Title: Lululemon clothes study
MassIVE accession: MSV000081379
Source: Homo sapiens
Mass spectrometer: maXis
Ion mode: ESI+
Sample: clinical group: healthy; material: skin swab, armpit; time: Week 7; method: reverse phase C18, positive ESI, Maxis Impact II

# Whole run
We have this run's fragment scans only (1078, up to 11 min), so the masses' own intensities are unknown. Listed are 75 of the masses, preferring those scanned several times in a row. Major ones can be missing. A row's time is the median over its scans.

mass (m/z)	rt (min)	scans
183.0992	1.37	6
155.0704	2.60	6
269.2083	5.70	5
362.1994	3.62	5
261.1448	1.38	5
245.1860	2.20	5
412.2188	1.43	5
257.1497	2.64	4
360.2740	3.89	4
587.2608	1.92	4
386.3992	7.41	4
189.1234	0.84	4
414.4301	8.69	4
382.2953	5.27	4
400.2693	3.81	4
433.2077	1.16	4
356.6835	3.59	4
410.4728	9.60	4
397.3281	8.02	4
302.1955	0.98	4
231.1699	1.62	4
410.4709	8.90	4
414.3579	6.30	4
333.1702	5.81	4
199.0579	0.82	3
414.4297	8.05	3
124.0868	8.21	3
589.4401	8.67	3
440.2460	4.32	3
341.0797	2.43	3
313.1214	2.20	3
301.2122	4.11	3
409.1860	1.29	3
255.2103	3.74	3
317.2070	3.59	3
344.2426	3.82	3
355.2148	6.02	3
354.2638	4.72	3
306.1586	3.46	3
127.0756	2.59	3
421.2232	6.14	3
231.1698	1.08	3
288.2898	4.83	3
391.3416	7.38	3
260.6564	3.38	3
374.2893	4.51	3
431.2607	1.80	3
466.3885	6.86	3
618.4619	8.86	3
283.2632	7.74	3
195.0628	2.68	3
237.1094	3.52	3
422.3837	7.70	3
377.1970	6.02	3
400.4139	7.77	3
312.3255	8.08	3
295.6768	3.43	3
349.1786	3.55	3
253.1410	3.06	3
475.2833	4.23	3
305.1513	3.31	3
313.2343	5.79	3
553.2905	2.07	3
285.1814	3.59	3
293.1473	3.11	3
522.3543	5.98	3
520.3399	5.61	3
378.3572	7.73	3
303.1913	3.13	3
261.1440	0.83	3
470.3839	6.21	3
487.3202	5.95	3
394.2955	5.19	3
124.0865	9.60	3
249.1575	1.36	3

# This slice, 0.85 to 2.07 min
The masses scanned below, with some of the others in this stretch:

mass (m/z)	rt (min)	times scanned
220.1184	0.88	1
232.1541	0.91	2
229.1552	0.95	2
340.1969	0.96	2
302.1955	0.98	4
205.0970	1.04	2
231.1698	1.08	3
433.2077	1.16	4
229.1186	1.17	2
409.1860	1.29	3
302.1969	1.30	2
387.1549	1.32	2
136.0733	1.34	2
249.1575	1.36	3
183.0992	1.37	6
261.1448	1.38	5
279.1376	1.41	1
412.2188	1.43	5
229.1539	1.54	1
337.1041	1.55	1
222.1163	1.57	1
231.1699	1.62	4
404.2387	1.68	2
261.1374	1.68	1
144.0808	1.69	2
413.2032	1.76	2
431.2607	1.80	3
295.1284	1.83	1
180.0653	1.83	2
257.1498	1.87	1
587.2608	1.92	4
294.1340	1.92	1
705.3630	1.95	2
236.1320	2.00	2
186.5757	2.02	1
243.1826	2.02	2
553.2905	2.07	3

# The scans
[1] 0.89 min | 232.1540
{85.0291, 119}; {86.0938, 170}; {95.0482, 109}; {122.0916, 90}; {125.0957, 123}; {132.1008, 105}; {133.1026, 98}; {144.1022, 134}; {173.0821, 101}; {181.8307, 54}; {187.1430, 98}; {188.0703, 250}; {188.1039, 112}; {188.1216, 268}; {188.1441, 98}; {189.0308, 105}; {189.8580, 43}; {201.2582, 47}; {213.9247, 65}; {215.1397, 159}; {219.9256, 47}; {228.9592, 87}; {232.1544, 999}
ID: Fragments are those of a acylcarnitine. Mass fits CAR 4:0, C11H21NO4, as [M+H]+. The spectrum gives chain length, not branching or attachment site.
Peak formulas, by exact mass: 85.0291 = C4H5O2+; 95.0482 = C6H7O+; 125.0957 = C8H13O+; 132.1008 = C6H14NO2+; 133.1026 = C10H13+; 144.1022 = C7H14NO2+ loss of C4H8O2; 173.0821 = C8H13O4+ loss of C3H9N; 232.1544 = precursor

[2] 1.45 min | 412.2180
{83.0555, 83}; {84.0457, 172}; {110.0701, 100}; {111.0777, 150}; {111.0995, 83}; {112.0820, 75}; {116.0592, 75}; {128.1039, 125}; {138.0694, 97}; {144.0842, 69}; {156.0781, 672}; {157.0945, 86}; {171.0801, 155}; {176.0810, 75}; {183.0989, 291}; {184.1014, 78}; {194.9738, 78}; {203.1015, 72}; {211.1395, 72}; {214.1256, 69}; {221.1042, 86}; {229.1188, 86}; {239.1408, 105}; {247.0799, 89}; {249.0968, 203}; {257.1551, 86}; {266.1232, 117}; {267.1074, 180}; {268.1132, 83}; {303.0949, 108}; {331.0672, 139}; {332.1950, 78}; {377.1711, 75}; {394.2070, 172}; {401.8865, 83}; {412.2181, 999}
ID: Precursor loses H2O to 394.2070. Low-mass fragments fit 84.0457 C4H6NO+. No confident formula. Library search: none.

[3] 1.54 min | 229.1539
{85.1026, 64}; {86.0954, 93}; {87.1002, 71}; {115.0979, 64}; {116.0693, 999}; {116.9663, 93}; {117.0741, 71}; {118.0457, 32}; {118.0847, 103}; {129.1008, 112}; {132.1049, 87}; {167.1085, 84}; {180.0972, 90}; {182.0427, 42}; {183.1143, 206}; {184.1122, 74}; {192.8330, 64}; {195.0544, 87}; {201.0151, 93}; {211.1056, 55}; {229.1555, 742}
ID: Ion C11H21N2O3+, likely [M+H]+ of C11H20N2O3; structure open. (p = 0.81). Class: Carboxylic acids and derivatives.
Ranked candidates for C11H20N2O3 [M+H]+: H-Ile-Pro-OH, CCC(C)C(N)C(=O)N1CCCC1C(=O)O: 0.14; none of these: 0.86
Peak formulas, by exact mass: 85.1026 = C6H13+; 86.0954 = C5H12N+; 116.0693 = C5H10NO2+; 118.0847 = C5H12NO2+; 129.1008 = C6H13N2O+; 167.1085 = C10H15O2+ loss of CH6N2O; 183.1143 = C9H15N2O2+ loss of C2H6O; 229.1555 = precursor

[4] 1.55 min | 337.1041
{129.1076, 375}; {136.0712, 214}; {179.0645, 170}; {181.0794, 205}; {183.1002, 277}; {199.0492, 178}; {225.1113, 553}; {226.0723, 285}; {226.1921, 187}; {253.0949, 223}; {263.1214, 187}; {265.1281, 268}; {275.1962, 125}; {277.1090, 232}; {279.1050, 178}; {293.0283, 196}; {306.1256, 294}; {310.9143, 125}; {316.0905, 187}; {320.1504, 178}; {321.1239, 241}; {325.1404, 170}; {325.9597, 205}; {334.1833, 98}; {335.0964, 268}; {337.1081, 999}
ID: Ion formula probably C18H18NaO5+. Another ion of the same compound would help confirm this. Some main peaks are unassigned, so the spectrum may be mixed.

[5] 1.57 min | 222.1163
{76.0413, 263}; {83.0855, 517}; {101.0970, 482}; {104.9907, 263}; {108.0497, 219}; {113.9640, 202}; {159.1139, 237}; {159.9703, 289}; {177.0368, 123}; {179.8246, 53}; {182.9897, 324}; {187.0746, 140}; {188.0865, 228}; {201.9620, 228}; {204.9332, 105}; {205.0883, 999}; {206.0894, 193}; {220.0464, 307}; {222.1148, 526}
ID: Precursor loses NH3 to 205.0883. Low-mass fragments fit 83.0855 C6H11+. Ranked ion formulas (unconfirmed): C9H20NO3S+, score 0.42. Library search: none.

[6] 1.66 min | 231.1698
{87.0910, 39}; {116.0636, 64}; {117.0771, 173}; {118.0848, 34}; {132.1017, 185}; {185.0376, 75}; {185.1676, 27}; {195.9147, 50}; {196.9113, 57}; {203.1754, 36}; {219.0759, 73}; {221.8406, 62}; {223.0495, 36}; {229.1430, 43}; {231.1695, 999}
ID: Ion C11H23N2O3+, likely [M+H]+ of C11H22N2O3; structure open. This scan alone may not settle the call. (p = 0.75).
Ranked candidates for C11H22N2O3 [M+H]+: 2-(5-aminopentanoylamino)-4-methylpentanoic acid, CC(C)CC(NC(=O)CCCCN)C(=O)O: 0.22; Valylleucine, CC(C)CC(NC(=O)C(N)C(C)C)C(=O)O: 0.04; none of these: 0.74
Peak formulas, by exact mass: 87.0910 = C4H11N2+; 118.0848 = C5H12NO2+; 132.1017 = C6H14NO2+ loss of C5H9NO; 203.1754 = C10H23N2O2+ loss of CO; 231.1695 = precursor

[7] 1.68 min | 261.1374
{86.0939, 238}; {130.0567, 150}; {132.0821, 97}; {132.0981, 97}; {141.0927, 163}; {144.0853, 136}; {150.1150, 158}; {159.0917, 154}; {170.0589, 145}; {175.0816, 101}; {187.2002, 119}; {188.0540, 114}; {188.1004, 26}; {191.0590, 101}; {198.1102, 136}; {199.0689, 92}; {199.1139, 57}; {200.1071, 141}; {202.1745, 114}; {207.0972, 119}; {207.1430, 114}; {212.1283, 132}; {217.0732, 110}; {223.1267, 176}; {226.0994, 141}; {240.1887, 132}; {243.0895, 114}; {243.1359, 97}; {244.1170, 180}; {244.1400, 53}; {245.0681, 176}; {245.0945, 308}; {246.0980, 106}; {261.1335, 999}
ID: Precursor loses H2O + NH3 to 226.0994. Low-mass fragments fit 141.0927 C8H13O2+. No confident formula. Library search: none.

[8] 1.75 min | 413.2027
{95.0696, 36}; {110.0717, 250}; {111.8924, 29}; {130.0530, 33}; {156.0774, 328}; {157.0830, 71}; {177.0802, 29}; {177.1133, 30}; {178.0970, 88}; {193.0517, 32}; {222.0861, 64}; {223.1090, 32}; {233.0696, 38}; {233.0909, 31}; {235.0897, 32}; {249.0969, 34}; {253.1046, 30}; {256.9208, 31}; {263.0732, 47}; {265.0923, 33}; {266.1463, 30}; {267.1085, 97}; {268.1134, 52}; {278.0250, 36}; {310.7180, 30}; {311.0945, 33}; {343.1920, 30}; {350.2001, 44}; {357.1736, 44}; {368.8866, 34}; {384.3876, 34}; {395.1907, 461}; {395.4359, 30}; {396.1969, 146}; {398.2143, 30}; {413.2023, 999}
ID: Precursor loses H2O to 395.1907. Ranked ion formulas (unconfirmed): C18H29N4O7+, score 0.23. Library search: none.

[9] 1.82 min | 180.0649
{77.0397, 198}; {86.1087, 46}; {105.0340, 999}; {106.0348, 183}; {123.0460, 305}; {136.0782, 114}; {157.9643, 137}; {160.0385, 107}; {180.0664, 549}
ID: Ion formula C9H10NO3+; adduct and structure open. (p = 1.00).
Peak formulas, by exact mass: 77.0397 = C6H5+; 105.0340 = C7H5O+ loss of C2H5NO2; 123.0460 = C7H7O2+ loss of C2H3NO; 180.0664 = precursor

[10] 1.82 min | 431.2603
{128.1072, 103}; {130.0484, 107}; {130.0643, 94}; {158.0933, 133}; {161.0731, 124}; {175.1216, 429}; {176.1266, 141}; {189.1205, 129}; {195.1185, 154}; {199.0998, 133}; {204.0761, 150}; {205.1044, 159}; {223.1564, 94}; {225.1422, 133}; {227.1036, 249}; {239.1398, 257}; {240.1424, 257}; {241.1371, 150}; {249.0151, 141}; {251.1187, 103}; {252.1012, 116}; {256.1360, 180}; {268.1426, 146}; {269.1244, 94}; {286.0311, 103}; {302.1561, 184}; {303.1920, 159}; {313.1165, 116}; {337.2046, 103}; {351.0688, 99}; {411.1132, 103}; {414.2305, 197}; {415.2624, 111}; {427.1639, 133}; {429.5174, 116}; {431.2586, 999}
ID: No confident formula. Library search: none.

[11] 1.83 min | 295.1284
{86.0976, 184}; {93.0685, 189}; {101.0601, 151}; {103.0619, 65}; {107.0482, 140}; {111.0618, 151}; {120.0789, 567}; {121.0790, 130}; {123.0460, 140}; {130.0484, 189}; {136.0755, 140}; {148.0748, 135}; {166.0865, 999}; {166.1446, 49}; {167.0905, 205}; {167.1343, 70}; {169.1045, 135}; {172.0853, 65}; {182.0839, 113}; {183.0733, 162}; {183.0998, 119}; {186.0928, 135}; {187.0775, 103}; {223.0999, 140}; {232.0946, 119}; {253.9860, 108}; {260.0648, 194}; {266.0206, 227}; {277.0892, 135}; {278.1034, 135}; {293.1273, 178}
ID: Precursor loses NH3 to 278.1034, C5H7NO3 to 166.0865. Ranked ion formulas (unconfirmed): C14H19N2O5+, score 0.78; C11H23N2O5S+, score 0.12. The first would be C14H18N2O5 as [M+H]+. Assuming C14H19N2O5+: peaks explained: 278.1034 C14H16NO5+, 232.0946 C13H14NO3+, 187.0775 C12H11O2+, 186.0928 C12H12NO+, 166.0865 C9H12NO2+, 148.0748 C9H10NO+, 136.0755 C8H10NO+, 130.0484 C5H8NO3+, 123.0460 C7H7O2+, 107.0482 C7H7O+, 101.0601 C5H9O2+, 93.0685 C7H9+, 86.0976 C5H12N+. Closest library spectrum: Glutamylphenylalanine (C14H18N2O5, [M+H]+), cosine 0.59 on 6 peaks; too weak to name it.

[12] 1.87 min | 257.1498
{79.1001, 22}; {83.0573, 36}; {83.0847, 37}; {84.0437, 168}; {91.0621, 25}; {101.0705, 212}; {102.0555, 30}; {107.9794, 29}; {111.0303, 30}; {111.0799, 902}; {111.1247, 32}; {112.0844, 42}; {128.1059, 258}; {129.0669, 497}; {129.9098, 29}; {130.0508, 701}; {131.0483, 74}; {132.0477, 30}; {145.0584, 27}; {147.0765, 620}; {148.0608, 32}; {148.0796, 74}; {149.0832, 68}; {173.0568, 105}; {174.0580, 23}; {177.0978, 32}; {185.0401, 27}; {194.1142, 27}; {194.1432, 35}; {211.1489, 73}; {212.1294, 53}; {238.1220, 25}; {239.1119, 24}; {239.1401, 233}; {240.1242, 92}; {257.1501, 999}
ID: Ion C12H21N2O4+, likely [M+H]+ of C12H20N2O4; structure open. (p = 0.71).
Peak formulas, by exact mass: 83.0847 = C6H11+; 84.0437 = C4H6NO+; 101.0705 = C4H9N2O+; 111.0799 = C7H11O+; 128.1059 = C7H14NO+; 129.0669 = C5H9N2O2+; 130.0508 = C5H8NO3+; 131.0483 = C9H7O+; 147.0765 = C5H11N2O3+; 173.0568 = C6H9N2O4+ loss of C6H12; 212.1294 = C11H18NO3+ loss of CH3NO; 239.1401 = C12H19N2O3+ loss of H2O; 240.1242 = C12H18NO4+ loss of NH3; 257.1501 = precursor

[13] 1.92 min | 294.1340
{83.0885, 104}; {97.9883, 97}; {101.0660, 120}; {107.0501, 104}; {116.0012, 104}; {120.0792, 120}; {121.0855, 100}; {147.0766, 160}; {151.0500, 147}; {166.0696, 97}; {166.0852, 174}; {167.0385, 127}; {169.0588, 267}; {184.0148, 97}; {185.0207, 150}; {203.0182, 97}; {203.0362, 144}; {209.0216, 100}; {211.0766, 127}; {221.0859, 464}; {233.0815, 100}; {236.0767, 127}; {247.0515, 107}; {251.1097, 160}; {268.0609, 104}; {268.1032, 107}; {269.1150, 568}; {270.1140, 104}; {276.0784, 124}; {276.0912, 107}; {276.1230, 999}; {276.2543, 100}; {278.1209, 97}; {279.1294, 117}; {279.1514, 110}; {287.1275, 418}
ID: Ion formula probably C15H20NO5+. Some main peaks are unassigned, so the spectrum may be mixed.

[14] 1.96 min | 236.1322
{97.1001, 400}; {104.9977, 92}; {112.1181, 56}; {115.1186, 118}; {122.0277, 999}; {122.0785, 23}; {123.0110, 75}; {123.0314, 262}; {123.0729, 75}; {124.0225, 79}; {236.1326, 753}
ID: Ion C10H22NO3S+, likely [M+H]+ of C10H21NO3S; structure open. (p = 0.96).
Ranked candidates for C10H21NO3S [M+H]+: S-(1-hydroxy-3-methylhexan-3-yl)-cysteine, CCCC(C)(CCO)SCC(N)C(=O)O: 0.41; none of these: 0.59
Peak formulas, by exact mass: 97.1001 = C7H13+; 122.0277 = C3H8NO2S+; 123.0110 = C3H7O3S+; 124.0225 = C6H6NS+; 236.1326 = precursor

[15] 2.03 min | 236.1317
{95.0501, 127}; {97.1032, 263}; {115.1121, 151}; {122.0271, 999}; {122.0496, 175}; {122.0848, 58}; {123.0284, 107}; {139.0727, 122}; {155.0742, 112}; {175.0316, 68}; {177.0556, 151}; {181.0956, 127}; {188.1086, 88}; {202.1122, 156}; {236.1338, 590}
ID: Ion C10H22NO3S+, likely [M+H]+ of C10H21NO3S; structure open. This scan alone may not settle the call. (p = 0.92).
Ranked candidates for C10H21NO3S [M+H]+: S-(1-hydroxy-3-methylhexan-3-yl)-cysteine, CCCC(C)(CCO)SCC(N)C(=O)O: 0.37; none of these: 0.63
Peak formulas, by exact mass: 95.0501 = C6H7O+; 115.1121 = C7H15O+; 122.0271 = C3H8NO2S+; 188.1086 = C9H18NOS+ loss of CH4O2; 236.1338 = precursor

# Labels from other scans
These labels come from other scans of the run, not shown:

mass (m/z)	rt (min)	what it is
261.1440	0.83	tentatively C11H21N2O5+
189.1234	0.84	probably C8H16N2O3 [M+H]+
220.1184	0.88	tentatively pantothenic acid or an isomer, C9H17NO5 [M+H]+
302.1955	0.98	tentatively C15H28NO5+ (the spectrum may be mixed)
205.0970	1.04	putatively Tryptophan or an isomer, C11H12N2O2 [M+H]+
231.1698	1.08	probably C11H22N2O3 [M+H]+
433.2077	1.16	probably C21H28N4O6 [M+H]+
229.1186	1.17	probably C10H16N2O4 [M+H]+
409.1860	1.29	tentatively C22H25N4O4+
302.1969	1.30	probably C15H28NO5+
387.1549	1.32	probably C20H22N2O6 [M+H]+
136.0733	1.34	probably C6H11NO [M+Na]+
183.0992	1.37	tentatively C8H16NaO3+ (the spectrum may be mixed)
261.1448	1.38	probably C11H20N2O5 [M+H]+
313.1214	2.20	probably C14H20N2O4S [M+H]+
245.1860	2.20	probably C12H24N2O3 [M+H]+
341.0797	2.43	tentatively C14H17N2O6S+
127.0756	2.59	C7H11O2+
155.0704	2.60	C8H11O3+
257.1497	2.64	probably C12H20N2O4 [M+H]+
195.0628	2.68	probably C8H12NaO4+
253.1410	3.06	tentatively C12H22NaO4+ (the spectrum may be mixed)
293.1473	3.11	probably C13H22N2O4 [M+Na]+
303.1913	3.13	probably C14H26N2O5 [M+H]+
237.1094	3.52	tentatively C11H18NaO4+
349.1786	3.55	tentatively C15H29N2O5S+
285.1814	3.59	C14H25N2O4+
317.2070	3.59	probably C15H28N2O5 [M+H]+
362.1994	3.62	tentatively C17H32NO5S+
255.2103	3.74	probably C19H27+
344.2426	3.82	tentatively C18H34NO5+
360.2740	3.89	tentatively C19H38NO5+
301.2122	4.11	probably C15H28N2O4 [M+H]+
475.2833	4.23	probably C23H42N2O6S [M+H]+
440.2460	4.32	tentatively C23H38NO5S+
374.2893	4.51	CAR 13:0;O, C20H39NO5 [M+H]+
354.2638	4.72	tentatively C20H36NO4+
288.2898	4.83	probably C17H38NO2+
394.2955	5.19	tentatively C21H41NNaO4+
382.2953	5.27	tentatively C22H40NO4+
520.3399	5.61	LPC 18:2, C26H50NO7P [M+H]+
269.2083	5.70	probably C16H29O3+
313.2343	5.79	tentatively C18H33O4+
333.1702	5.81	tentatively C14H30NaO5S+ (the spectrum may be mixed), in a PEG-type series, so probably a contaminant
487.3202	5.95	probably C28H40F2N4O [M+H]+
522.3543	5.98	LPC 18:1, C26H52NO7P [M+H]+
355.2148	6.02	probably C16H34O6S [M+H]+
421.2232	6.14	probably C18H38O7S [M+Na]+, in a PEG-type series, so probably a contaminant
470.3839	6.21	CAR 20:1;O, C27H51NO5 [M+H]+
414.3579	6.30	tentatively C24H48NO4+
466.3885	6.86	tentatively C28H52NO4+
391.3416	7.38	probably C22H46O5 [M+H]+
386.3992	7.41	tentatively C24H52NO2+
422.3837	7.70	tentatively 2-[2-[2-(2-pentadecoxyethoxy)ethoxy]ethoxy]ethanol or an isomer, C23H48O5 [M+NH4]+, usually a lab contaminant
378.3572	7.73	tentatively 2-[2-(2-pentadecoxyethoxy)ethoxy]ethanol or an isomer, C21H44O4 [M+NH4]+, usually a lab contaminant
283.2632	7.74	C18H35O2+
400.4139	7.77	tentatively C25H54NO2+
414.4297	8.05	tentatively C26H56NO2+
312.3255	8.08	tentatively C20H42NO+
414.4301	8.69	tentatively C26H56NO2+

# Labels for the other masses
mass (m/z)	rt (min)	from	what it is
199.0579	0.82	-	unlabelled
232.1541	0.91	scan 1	CAR 4:0, C11H21NO4 [M+H]+
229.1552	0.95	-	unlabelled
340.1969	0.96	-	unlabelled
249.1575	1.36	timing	probably [2M+Na]+ of the molecule that gives 136.0733 (C6H11NO)
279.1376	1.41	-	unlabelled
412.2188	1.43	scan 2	unlabelled
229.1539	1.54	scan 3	probably C11H20N2O3 [M+H]+
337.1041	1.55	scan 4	tentatively C18H18NaO5+ (the spectrum may be mixed)
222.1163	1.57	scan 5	unlabelled
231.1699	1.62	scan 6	probably C11H22N2O3 [M+H]+
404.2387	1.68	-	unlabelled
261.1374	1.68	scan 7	unlabelled
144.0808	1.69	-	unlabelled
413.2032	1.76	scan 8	unlabelled
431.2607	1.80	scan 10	unlabelled
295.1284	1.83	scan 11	unlabelled
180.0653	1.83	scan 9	C9H10NO3+
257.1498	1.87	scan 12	probably C12H20N2O4 [M+H]+
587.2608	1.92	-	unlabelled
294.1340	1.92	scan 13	tentatively C15H20NO5+ (the spectrum may be mixed)
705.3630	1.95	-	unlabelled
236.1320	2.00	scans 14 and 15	probably C10H21NO3S [M+H]+
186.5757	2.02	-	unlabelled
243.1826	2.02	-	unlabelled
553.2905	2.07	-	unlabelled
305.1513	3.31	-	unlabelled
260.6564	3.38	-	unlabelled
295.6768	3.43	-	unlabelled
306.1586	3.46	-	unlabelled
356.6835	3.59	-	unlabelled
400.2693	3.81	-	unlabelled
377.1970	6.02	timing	probably [M+Na]+ of the molecule that gives 355.2148 (C16H34O6S)
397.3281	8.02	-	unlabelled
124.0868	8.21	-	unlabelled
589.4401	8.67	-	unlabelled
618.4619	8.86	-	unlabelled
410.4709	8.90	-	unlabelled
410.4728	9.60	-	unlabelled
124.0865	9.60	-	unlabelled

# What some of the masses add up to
- At 1.34 min, 2 masses probably come from one molecule, C6H11NO: 136.0733 [M+Na]+ and 249.1575 [2M+Na]+.
- At 6.02 min, 2 masses probably come from one molecule, C16H34O6S: 355.2148 [M+H]+ and 377.1970 [M+Na]+.